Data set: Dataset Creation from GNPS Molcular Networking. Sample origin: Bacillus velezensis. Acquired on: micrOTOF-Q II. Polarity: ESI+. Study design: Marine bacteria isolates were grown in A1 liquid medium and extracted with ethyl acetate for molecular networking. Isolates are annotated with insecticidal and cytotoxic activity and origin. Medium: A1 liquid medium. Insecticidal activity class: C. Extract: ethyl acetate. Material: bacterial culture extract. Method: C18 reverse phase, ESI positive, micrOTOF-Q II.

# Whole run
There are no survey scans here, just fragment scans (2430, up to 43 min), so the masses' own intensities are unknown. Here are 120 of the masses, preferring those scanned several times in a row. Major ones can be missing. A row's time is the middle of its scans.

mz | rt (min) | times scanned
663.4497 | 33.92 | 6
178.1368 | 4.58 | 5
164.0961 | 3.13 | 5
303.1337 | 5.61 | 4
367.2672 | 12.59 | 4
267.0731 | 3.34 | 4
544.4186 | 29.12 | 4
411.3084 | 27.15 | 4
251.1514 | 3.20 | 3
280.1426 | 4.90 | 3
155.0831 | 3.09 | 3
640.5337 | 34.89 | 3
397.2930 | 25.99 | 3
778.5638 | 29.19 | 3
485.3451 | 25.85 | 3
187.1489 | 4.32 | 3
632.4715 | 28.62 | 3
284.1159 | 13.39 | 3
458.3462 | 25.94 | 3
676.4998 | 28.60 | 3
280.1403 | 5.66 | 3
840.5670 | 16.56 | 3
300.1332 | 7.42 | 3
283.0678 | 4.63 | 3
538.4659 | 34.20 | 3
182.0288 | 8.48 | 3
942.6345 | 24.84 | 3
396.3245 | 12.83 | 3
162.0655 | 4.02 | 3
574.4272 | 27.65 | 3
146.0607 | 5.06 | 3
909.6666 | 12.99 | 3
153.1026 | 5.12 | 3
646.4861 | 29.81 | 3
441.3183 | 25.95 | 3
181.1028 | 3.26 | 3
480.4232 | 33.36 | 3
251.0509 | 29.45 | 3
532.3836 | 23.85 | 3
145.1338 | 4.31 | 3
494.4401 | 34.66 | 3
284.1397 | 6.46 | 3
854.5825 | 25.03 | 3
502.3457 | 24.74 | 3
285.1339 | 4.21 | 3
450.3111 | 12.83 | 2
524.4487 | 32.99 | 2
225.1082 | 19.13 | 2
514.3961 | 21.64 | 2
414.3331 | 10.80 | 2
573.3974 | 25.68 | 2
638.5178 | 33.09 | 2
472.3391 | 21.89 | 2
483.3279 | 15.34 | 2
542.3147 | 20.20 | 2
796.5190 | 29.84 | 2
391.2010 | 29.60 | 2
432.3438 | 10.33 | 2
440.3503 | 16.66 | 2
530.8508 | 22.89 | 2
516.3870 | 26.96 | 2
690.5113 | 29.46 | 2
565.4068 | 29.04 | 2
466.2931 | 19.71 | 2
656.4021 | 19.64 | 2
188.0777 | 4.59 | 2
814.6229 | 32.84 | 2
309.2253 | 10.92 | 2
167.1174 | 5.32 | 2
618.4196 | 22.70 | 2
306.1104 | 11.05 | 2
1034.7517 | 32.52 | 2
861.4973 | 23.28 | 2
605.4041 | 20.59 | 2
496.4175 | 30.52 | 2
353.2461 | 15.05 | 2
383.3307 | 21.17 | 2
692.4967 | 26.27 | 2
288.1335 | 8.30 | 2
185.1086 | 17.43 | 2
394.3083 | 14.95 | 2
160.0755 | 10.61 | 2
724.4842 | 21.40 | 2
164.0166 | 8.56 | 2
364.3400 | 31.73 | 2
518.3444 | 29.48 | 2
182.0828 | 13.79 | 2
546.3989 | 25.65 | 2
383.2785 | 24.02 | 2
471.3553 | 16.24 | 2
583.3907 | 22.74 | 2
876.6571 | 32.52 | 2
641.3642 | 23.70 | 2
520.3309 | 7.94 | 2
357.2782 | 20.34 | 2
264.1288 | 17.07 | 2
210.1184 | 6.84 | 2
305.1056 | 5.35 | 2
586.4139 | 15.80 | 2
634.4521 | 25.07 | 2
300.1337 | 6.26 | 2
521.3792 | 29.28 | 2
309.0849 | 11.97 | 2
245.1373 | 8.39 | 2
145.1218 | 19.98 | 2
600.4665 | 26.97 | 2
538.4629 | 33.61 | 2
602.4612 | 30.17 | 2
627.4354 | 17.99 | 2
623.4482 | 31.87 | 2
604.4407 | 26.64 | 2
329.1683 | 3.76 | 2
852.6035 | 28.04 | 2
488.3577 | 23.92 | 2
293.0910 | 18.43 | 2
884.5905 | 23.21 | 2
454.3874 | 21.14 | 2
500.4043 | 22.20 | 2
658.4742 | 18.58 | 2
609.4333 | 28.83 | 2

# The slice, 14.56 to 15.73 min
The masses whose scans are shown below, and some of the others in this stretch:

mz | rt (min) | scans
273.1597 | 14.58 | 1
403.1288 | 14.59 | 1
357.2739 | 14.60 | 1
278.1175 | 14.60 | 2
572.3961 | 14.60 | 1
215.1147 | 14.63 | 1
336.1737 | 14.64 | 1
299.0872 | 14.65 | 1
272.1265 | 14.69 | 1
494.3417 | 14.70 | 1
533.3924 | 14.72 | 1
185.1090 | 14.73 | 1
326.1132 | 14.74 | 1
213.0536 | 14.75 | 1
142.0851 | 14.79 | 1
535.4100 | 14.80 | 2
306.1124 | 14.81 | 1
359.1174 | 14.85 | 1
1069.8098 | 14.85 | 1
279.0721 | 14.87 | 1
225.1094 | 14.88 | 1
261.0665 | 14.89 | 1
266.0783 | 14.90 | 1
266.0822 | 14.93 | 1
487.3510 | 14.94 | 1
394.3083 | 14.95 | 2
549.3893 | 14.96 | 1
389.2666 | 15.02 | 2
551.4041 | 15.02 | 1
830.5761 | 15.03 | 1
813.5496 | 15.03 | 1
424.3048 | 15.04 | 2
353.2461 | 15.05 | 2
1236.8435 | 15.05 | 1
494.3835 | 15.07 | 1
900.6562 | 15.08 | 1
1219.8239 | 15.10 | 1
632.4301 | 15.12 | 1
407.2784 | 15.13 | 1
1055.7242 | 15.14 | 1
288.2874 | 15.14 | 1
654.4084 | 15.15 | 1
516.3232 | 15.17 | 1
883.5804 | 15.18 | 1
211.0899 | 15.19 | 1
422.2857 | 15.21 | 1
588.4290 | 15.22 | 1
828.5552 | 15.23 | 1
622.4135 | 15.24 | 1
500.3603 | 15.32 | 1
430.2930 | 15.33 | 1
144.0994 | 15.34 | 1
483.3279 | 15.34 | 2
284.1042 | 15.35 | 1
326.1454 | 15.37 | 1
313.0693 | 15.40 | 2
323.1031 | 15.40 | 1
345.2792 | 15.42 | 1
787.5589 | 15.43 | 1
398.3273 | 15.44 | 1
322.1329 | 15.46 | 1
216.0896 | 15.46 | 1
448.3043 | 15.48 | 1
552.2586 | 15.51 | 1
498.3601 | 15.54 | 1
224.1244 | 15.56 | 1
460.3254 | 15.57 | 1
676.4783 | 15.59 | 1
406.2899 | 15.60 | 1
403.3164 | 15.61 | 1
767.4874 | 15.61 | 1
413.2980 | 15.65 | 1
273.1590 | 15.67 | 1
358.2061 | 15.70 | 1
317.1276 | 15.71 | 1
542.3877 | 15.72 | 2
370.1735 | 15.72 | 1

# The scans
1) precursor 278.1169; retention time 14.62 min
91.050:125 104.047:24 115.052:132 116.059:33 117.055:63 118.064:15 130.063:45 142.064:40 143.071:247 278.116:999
Best ion formula, uncertain: C18H16NO2+. Confidence 0.80.
Peak assignments:
  104.047 C7H6N+
  115.052 C9H7+
  118.064 C8H8N+
  130.063 C9H8N+
  142.064 C10H8N+
  278.116 C18H16NO2+ (precursor)

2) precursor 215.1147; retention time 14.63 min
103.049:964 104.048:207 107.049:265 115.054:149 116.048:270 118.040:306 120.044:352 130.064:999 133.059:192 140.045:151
Unknown.

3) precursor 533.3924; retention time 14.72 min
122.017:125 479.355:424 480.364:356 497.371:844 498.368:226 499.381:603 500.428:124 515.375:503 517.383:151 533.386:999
Losses from the precursor: H2O to 515.375, 2 H2O to 497.371, 3 H2O to 479.355.

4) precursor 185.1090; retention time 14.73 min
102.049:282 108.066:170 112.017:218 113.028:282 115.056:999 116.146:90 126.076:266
Candidate ion formulas, none certain: C12H13N2+ 0.25.

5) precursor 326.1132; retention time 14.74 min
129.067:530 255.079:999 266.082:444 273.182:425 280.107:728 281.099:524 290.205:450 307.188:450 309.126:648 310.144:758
Losses from the precursor: CH2O2 to 280.107.

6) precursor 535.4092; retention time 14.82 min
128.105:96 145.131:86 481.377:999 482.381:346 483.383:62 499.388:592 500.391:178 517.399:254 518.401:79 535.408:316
The ion is C31H55N2O5+. Confidence 1.00. Class: Steroids and steroid derivatives.
Peak assignments:
  128.105 C7H14NO+
  481.377 C31H49N2O2+ loss of 3 H2O
  499.388 C31H51N2O3+ loss of 2 H2O
  517.399 C31H53N2O4+ loss of H2O
  535.408 C31H55N2O5+ (precursor)

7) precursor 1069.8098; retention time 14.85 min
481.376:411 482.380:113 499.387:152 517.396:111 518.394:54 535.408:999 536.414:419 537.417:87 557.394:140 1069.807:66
Best ion formula, uncertain: C62H109N4O10+. Another ion of the same compound would help confirm this. Much of the strong signal is not assigned to this ion.

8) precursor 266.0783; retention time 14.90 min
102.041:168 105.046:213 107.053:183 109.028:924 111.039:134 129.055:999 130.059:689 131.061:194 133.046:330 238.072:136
Candidate ion formulas, none certain: C11H12N3O5+ 0.26.

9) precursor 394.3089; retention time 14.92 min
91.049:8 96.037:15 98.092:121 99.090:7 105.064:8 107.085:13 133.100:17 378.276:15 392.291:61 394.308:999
Likely formula C27H39NO ([M+H]+, ion C27H40NO+).

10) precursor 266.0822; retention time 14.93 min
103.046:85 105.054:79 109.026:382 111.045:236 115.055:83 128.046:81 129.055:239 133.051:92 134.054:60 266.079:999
Low-mass fragments fit 105.054 C4H9O3+.

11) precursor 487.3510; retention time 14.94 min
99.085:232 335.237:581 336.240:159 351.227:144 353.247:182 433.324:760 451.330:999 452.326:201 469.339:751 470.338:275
Candidate ion formulas, none certain: C27H48N2NaO4+ 0.08. Losses from the precursor: H2O to 469.339, 2 H2O to 451.330.

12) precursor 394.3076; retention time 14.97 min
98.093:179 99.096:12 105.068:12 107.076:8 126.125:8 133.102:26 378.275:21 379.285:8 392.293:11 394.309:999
Likely formula C27H39NO ([M+H]+, ion C27H40NO+).

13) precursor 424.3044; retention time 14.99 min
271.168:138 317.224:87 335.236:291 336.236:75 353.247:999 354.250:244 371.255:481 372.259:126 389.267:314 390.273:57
[M+NH4]+ of C24H38O5; probably 7-Ketodeoxycholic acid, CC(CCC(=O)O)C1CCC2C3C(=O)CC4CC(O)CCC4(C)C3CC(O)C12C or a near isomer. Confidence 0.85.
Peak assignments:
  335.236 C24H31O+
  353.247 C24H33O2+
  371.255 C24H35O3+ loss of 2 H2O + NH3
  389.267 C24H37O4+ loss of H2O + NH3
Chance of each structure for C24H38O5 [M+NH4]+:
  7-Ketodeoxycholic acid, CC(CCC(=O)O)C1CCC2C3C(=O)CC4CC(O)CCC4(C)C3CC(O)C12C 47%
  other 53%

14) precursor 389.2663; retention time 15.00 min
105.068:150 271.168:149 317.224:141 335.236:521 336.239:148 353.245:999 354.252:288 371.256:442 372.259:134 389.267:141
Elutes with scan 13, and together they fit one molecule, C24H38O5, as [M+NH4]+ there and [M+H-H2O]+ here. So this ion is probably C24H37O4+.
Peak assignments:
  105.068 C8H9+
  271.168 C18H23O2+
  317.224 C24H29+
  335.236 C24H31O+ loss of 3 H2O
  353.245 C24H33O2+ loss of 2 H2O
  371.256 C24H35O3+ loss of H2O
  389.267 C24H37O4+ (precursor)

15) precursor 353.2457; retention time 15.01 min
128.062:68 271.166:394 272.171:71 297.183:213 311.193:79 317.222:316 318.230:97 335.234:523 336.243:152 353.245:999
The ion is C24H33O2+. Confidence 0.97.
Peak assignments:
  271.166 C18H23O2+ loss of C6H10
  297.183 C20H25O2+ loss of C4H8
  317.222 C24H29+ loss of 2 H2O
  335.234 C24H31O+ loss of H2O
  353.245 C24H33O2+ (precursor)

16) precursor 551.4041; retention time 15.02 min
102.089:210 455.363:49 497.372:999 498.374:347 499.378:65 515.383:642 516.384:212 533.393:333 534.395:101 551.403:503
Likely formula C31H54N2O6 ([M+H]+, ion C31H55N2O6+). Confidence 0.86. Class: Steroids and steroid derivatives.
Peak assignments:
  455.363 C29H47N2O2+
  497.372 C31H49N2O3+ loss of 3 H2O
  515.383 C31H51N2O4+ loss of 2 H2O
  533.393 C31H53N2O5+ loss of H2O
  551.403 C31H55N2O6+ (precursor)
Chance of each structure for C31H54N2O6 [M+H]+:
  Murecholamide, CC(=O)N(O)CCCCCNC(=O)CCC(C)C1CCC2C3C(O)CC4CC(O)CCC4(C)C3CC(O)C12C 49%
  other 51%

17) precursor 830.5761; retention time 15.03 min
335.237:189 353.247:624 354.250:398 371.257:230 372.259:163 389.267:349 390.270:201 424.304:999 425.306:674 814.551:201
Comes out with scan 13, and the two masses fit one molecule, C24H38O5, as [M+NH4]+ there and [2M+NH4]+ here. That would make the ion C48H80NO10+.
Peak assignments:
  335.237 C24H31O+
  353.247 C24H33O2+
  354.250 C16H36NO7+
  371.257 C24H35O3+
  389.267 C24H37O4+
  424.304 C24H42NO5+
  814.551 C47H76NO10+ loss of CH4

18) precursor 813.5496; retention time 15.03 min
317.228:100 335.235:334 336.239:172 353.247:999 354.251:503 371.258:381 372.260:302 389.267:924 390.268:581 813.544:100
Elutes with scan 13, and together they fit one molecule, C24H38O5, as [M+NH4]+ there and [2M+H]+ here. So this ion is probably C48H77O10+.
Peak assignments:
  335.235 C24H31O+
  353.247 C24H33O2+
  371.258 C24H35O3+
  389.267 C24H37O4+
  813.544 C48H77O10+ (precursor)

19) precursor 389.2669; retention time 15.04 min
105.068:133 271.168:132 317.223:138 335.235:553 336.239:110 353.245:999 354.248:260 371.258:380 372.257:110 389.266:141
Appears at about the same time as scan 13, and the two masses fit one molecule, C24H38O5, as [M+NH4]+ there and [M+H-H2O]+ here. That would make the ion C24H37O4+.
Peak assignments:
  105.068 C8H9+
  271.168 C18H23O2+
  317.223 C24H29+
  335.235 C24H31O+ loss of 3 H2O
  353.245 C24H33O2+ loss of 2 H2O
  371.258 C24H35O3+ loss of H2O
  389.266 C24H37O4+ (precursor)

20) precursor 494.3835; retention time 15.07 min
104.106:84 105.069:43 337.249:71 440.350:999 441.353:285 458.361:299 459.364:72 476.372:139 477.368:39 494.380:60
The ion is C29H52NO5+. Confidence 0.94. Class: Steroids and steroid derivatives.
Peak assignments:
  104.106 C5H14NO+
  105.069 C8H9+
  440.350 C29H46NO2+ loss of 3 H2O
  458.361 C29H48NO3+ loss of 2 H2O
  476.372 C29H50NO4+ loss of H2O
  494.380 C29H52NO5+ (precursor)

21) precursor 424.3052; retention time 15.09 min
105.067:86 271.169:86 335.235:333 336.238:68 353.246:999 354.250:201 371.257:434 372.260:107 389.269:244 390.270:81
[M+NH4]+ of C24H38O5; probably 7-Ketodeoxycholic acid, CC(CCC(=O)O)C1CCC2C3C(=O)CC4CC(O)CCC4(C)C3CC(O)C12C or a near isomer. Confidence 0.85. Class: Steroids and steroid derivatives.
Peak assignments:
  105.067 C8H9+
  335.235 C24H31O+
  353.246 C24H33O2+
  371.257 C24H35O3+ loss of 2 H2O + NH3
  389.269 C24H37O4+ loss of H2O + NH3
Chance of each structure for C24H38O5 [M+NH4]+:
  7-Ketodeoxycholic acid, CC(CCC(=O)O)C1CCC2C3C(=O)CC4CC(O)CCC4(C)C3CC(O)C12C 47%
  other 53%

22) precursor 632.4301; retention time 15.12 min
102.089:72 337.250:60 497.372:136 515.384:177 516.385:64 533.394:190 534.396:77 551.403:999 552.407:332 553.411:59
Candidate ion formulas, none certain: C40H58NO5+ 0.20.

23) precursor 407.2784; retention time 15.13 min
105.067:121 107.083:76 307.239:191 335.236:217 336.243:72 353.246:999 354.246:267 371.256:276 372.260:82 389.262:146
[M+H]+ of C24H38O5; best candidate, uncertain: 3-alpha-7-beta-12-keto, CC(CCC(=O)O)C1CCC2C3C(O)CC4CC(O)CCC4(C)C3CC(=O)C12C. Confidence 0.62. Class: Steroids and steroid derivatives.
Peak assignments:
  307.239 C23H31+
  335.236 C24H31O+
  353.246 C24H33O2+ loss of 3 H2O
  371.256 C24H35O3+ loss of 2 H2O
Chance of each structure for C24H38O5 [M+H]+:
  3-alpha-7-beta-12-keto, CC(CCC(=O)O)C1CCC2C3C(O)CC4CC(O)CCC4(C)C3CC(=O)C12C 62%
  3alpha,12beta-Dihydroxy-11-oxo-5beta-cholan-24-oic Acid, CC(CCC(=O)O)C1CCC2C3CCC4CC(O)CCC4(C)C3C(=O)C(O)C12C 4%
  3alpha,9alpha-Dihydroxy-11-oxo-5beta-cholan-24-oic Acid, CC(CCC(=O)O)C1CCC2C3CCC4CC(O)CCC4(C)C3(O)C(=O)CC12C 3%
  CC(CCC(=O)O)C1CCC2C3C(O)C(=O)C4CC(O)CCC4(C)C3CCC12C 3%
  other 28%

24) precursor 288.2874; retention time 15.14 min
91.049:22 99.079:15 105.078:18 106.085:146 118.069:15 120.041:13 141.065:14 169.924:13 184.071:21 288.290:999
Candidate ion formulas, none certain: C17H38NO2+ 0.10. Low-mass fragments fit 106.085 C4H12NO2+.

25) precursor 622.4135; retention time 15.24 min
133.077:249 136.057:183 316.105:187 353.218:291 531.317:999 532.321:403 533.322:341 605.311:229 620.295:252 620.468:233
No annotation.

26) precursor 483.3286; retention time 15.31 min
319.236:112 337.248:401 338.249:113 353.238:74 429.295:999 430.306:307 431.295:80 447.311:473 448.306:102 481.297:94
Likely formula C27H46O7 ([M+H]+, ion C27H47O7+). Confidence 0.85. Class: Steroids and steroid derivatives. This scan alone may not settle the call.
Peak assignments:
  337.248 C24H33O+
  429.295 C27H41O4+ loss of 3 H2O
  431.295 C23H43O7+ loss of C4H4
  447.311 C27H43O5+ loss of 2 H2O

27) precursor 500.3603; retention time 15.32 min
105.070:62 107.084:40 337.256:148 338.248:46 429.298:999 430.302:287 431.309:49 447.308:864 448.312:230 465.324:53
Likely formula C27H46O7 ([M+NH4]+, ion C27H50NO7+). Confidence 0.97. Class: Steroids and steroid derivatives.
Peak assignments:
  105.070 C8H9+
  337.256 C17H37O6+
  429.298 C27H41O4+
  447.308 C27H43O5+ loss of 2 H2O + NH3
  465.324 C27H45O6+ loss of H2O + NH3
Chance of each structure for C27H46O7 [M+NH4]+:
  CC(CCC(=O)OCC(O)CO)C1CCC2C3C(O)CC4CC(O)CCC4(C)C3CC(O)C12C (in silico) 13%
  CC(CCC(=O)OC(CO)CO)C1CCC2C3C(O)CC4CC(O)CCC4(C)C3CC(O)C12C (in silico) 7%
  other 80%

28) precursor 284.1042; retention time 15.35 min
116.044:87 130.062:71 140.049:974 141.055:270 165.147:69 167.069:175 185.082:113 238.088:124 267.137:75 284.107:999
Candidate ion formulas, none certain: C15H14N3O3+ 0.40.

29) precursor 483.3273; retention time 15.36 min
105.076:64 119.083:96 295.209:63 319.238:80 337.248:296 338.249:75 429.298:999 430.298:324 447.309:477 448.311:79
Likely formula C27H46O7 ([M+H]+, ion C27H47O7+). Confidence 0.95. Class: Steroids and steroid derivatives.
Peak assignments:
  119.083 C9H11+
  295.209 C14H31O6+
  319.238 C24H31+
  337.248 C24H33O+
  429.298 C27H41O4+ loss of 3 H2O
  447.309 C27H43O5+ loss of 2 H2O
Chance of each structure for C27H46O7 [M+H]+:
  CC(CCC(=O)OCC(O)CO)C1CCC2C3C(O)CC4CC(O)CCC4(C)C3CC(O)C12C (in silico) 9%
  CC(CCC(=O)OC(CO)CO)C1CCC2C3C(O)CC4CC(O)CCC4(C)C3CC(O)C12C (in silico) 3%
  other 88%

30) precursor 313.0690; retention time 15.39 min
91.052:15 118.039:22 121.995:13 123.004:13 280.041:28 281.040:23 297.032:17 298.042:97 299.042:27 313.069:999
Best ion formula, uncertain: C15H14NaO6+. Confidence 0.56.
Peak assignments:
  123.004 C4H4NaO3+
  281.040 C14H10NaO5+ loss of CH4O
  297.032 C14H10NaO6+ loss of CH4
  313.069 C15H14NaO6+ (precursor)

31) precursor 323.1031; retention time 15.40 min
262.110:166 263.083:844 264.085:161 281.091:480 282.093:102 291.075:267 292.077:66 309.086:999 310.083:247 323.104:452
[M+H]+ of C18H14N2O4; best candidate, uncertain: COC(=O)c1cc2c([nH]c3ccccc32)c(-c2ccc(CO)o2)n1. Confidence 0.59.
Peak assignments:
  263.083 C16H11N2O2+ loss of C2H4O2
  281.091 C16H13N2O3+ loss of C2H2O
  291.075 C17H11N2O3+ loss of CH4O
  309.086 C17H13N2O4+ loss of CH2
  323.104 C18H15N2O4+ (precursor)
Chance of each structure for C18H14N2O4 [M+H]+:
  COC(=O)c1cc2c([nH]c3ccccc32)c(-c2ccc(CO)o2)n1 59%
  other 41%

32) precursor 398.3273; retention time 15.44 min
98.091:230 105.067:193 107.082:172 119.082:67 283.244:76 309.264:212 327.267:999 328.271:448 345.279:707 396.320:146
The ion is C23H44NO4+. Confidence 0.95. Class: Steroids and steroid derivatives.
Peak assignments:
  327.267 C23H35O+
  345.279 C23H37O2+ loss of 2 H2O + NH3

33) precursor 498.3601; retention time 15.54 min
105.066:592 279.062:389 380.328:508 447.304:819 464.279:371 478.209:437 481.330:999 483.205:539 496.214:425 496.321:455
Losses from the precursor: NH3 to 481.330.

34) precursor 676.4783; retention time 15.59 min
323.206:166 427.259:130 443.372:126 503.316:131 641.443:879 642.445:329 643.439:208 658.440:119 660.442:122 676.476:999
Losses from the precursor: H2O + NH3 to 641.443.

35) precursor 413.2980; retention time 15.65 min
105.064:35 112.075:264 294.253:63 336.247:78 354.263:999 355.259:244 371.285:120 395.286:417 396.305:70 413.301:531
Candidate ion formulas, none certain: C22H41N2O5+ 0.27. Losses from the precursor: H2O to 395.286, C2H2O to 371.285.

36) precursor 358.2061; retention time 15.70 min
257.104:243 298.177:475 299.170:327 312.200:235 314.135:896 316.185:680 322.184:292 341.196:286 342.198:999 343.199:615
Losses from the precursor: 2 H2O to 322.184, CH2O2 to 312.200.

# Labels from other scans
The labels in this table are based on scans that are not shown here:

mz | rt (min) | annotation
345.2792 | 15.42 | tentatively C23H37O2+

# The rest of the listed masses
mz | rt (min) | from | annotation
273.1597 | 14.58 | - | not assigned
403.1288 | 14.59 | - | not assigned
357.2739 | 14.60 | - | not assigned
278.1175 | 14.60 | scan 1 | tentatively C18H16NO2+
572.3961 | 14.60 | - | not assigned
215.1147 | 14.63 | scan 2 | not assigned
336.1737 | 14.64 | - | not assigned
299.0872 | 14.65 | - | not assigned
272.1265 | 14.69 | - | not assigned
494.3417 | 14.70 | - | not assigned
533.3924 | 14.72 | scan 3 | not assigned
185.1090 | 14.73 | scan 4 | not assigned
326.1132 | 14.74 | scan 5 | not assigned
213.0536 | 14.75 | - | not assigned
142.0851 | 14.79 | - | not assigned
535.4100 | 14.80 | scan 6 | C31H55N2O5+
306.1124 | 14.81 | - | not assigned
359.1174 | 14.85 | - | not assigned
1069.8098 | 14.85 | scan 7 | tentatively C62H109N4O10+ (the spectrum may be mixed)
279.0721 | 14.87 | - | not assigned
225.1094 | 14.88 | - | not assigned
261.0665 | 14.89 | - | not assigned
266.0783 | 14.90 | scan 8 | not assigned
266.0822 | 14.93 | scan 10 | not assigned
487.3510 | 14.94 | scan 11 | not assigned
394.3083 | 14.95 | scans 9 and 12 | probably C27H39NO [M+H]+
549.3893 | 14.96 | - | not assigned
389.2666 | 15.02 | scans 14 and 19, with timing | probably [M+H-H2O]+ of the molecule that gives 424.3048 (likely 7-Ketodeoxycholic acid or an isomer)
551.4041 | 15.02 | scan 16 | probably C31H54N2O6 [M+H]+
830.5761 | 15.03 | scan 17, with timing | probably [2M+NH4]+ of the molecule that gives 424.3048 (likely 7-Ketodeoxycholic acid or an isomer)
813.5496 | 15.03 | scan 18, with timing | probably [2M+H]+ of the molecule that gives 424.3048 (likely 7-Ketodeoxycholic acid or an isomer)
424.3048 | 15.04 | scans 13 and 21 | likely 7-Ketodeoxycholic acid or an isomer, C24H38O5 [M+NH4]+
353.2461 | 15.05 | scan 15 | C24H33O2+
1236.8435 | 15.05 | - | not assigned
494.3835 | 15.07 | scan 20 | C29H52NO5+
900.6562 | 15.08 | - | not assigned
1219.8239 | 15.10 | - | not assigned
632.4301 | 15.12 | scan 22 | not assigned
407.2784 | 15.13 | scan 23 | tentatively 3-alpha-7-beta-12-keto, C24H38O5 [M+H]+
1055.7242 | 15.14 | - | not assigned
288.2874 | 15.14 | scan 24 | not assigned
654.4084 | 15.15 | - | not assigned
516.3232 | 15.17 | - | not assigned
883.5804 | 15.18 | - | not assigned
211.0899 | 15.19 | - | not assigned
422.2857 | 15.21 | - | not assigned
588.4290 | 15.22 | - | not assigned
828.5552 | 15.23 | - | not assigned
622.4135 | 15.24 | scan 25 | not assigned
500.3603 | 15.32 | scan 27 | probably C27H46O7 [M+NH4]+
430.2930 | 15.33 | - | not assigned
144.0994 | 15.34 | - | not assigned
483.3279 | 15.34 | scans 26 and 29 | probably C27H46O7 [M+H]+
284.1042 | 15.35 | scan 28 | not assigned
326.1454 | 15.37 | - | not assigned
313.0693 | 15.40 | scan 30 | tentatively C15H14NaO6+
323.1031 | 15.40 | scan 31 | tentatively COC(=O)c1cc2c([nH]c3ccccc32)c(-c2ccc(CO)o2)n1, C18H14N2O4 [M+H]+
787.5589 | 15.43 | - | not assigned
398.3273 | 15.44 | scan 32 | C23H44NO4+
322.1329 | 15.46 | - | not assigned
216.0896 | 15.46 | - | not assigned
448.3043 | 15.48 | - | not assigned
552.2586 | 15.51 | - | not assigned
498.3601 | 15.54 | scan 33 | not assigned
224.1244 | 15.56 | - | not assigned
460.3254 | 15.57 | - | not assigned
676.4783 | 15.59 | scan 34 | not assigned
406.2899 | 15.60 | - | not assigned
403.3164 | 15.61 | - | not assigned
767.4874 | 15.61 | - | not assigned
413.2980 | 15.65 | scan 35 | not assigned
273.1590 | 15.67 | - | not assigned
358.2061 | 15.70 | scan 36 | not assigned
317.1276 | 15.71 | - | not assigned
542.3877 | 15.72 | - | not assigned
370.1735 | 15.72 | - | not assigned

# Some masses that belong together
- At 15.04 min, 4 masses probably come from one molecule, likely 7-Ketodeoxycholic acid or an isomer (C24H38O5): 424.3048 [M+NH4]+, 389.2666 [M+H-H2O]+, 813.5496 [2M+H]+ and 830.5761 [2M+NH4]+.